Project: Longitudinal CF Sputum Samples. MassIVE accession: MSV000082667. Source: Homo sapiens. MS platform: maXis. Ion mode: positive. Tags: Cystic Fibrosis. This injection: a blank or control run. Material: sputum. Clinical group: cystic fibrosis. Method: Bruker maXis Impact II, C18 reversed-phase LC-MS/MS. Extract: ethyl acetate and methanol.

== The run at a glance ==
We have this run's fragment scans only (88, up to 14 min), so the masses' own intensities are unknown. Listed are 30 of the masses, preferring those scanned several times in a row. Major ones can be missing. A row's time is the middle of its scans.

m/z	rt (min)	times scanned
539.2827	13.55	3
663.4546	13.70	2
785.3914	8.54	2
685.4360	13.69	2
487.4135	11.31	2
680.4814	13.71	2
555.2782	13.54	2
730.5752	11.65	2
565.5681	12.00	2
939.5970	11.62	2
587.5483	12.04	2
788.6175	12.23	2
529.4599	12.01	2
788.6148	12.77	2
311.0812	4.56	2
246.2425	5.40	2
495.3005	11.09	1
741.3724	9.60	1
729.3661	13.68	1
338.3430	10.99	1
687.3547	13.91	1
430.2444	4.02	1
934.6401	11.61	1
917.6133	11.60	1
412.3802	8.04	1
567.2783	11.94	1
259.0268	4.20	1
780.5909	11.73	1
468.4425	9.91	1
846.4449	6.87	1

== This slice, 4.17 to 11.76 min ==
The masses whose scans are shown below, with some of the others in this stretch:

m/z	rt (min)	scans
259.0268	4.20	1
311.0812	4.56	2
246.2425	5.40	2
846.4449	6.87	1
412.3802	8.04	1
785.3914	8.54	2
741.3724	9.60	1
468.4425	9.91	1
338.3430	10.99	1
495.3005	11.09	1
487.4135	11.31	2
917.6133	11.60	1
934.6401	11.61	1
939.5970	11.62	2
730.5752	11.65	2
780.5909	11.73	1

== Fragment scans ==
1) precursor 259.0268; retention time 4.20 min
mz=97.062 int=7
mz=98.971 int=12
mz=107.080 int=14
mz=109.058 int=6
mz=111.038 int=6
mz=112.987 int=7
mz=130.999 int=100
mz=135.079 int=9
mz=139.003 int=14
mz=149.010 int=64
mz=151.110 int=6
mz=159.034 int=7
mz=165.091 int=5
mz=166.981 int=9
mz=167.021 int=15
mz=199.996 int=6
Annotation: Likely metal adduct ion. Estimated probability 0.82.

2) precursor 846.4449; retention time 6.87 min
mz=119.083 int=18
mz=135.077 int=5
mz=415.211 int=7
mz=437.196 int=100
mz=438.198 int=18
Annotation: Tentative composition C48H64NO12+. Another ion of the same compound would help confirm this. Estimated probability 0.72.

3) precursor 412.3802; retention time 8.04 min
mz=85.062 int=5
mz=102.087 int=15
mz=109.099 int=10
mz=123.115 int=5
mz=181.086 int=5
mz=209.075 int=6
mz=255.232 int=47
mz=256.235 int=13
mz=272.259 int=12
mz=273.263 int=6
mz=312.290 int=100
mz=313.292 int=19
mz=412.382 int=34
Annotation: Assigned product ions: 312.290 C19H38NO2+, 272.259 C16H34NO2+, 255.232 C16H31O2+, 123.115 C9H15+. Ion C25H50NO3+, likely [M+H]+ of C25H49NO3; structure open. Estimated probability 0.87. Likely class: Fatty Acyls.
Structure candidates for C25H49NO3 [M+H]+, most likely first: CCCCCCCCCCCCCC(=O)OCCN1C(C)(C)CC(O)CC1(C)C (in silico), p=18%; other, p=82%

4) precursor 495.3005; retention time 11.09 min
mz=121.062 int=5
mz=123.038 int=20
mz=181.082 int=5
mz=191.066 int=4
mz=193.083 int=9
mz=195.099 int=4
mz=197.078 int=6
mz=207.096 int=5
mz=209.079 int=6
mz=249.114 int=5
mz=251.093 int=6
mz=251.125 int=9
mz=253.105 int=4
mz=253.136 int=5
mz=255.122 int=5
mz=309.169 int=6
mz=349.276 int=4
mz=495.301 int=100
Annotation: Tentative composition C29H45NaO3P+. Another ion of the same compound would help confirm this.

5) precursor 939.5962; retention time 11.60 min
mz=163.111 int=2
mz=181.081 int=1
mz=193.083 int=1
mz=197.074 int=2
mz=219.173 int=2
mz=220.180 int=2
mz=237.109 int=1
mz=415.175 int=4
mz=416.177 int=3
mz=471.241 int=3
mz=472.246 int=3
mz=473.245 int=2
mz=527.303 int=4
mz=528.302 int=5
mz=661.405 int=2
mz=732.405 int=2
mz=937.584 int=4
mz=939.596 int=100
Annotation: A weak lead: PI 40:3, C49H89O13P, [M+Na]+. A better scan would help confirm this. Estimated probability 0.68.

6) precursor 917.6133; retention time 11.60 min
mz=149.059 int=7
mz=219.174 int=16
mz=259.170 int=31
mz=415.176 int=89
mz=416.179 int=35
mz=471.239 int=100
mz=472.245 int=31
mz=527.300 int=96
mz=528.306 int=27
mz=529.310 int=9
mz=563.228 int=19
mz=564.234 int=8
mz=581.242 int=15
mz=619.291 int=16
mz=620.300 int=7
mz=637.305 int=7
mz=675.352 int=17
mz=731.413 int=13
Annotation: Comes out with scan 5, and the two masses fit one molecule, C49H89O13P, as [M+Na]+ there and [M+H]+ here. Going by this scan only: [M+H]+ of C56H84O10; best candidate, uncertain: CC(C)(C)c1cc(CCC(=O)OCC(CO)(COC(=O)CCc2cc(C(C)(C)C)c(O)c(C(C)(C)C)c2)COC(=O)CCc2cc(C(C)(C)C)c(O)c(C(C)(C)C)c2)cc(C(C)(C)C)c1O. A better scan would help confirm this. Estimated probability 0.68.
Structure candidates for C56H84O10 [M+H]+, most likely first: CC(C)(C)c1cc(CCC(=O)OCC(CO)(COC(=O)CCc2cc(C(C)(C)C)c(O)c(C(C)(C)C)c2)COC(=O)CCc2cc(C(C)(C)C)c(O)c(C(C)(C)C)c2)cc(C(C)(C)C)c1O, p=68%; other, p=32%

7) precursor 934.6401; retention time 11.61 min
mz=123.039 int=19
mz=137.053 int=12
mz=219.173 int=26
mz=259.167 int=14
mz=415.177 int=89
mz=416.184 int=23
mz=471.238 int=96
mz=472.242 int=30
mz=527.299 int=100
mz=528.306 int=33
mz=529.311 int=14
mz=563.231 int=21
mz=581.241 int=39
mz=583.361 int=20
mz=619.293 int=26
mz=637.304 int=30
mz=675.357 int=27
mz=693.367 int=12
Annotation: Elutes with scan 5, and together they fit one molecule, C49H89O13P, as [M+Na]+ there and [M+NH4]+ here. From this scan alone: Tentative composition C56H88NO10+. Another ion of the same compound would help confirm this. Estimated probability 0.66.

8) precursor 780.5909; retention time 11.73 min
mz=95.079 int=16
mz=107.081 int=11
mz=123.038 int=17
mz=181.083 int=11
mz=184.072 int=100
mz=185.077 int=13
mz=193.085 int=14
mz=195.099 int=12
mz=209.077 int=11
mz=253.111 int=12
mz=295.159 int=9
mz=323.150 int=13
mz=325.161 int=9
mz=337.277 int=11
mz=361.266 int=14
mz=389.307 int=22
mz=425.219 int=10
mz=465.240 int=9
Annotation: Tentative composition C45H83NO7P+. Estimated probability 0.76.

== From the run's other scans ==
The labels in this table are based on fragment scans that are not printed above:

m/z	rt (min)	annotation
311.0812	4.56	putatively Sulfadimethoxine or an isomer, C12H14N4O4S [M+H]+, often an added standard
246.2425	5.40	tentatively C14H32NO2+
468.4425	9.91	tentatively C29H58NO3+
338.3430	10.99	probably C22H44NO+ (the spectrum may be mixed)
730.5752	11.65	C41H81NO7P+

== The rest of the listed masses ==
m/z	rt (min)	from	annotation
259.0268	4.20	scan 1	probably a metal adduct ion
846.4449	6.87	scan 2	tentatively C48H64NO12+
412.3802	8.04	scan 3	probably C25H49NO3 [M+H]+
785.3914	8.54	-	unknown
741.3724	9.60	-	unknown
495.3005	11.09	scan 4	tentatively C29H45NaO3P+
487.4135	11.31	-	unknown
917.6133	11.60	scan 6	tentatively CC(C)(C)c1cc(CCC(=O)OCC(CO)(COC(=O)CCc2cc(C(C)(C)C)c(O)c(C(C)(C)C)c2)COC(=O)CCc2cc(C(C)(C)C)c(O)c(C(C)(C)C)c2)cc(C(C)(C)C)c1O, C56H84O10 [M+H]+, usually a lab contaminant
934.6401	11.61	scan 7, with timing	probably [M+NH4]+ of the molecule that gives 917.6133 (C56H84O10), usually a lab contaminant
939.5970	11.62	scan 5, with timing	tentatively PI 40:3, C49H89O13P [M+Na]+, though it may just be [M+Na]+ of the molecule that gives 917.6133 (C56H84O10), usually a lab contaminant
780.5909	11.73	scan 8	tentatively C45H83NO7P+

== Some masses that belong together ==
- At 11.60 min, 2 masses probably come from one molecule, tentatively CC(C)(C)c1cc(CCC(=O)OCC(CO)(COC(=O)CCc2cc(C(C)(C)C)c(O)c(C(C)(C)C)c2)COC(=O)CCc2cc(C(C)(C)C)c(O)c(C(C)(C)C)c2)cc(C(C)(C)C)c1O (C56H84O10), usually a lab contaminant: 917.6133 [M+H]+ and 934.6401 [M+NH4]+.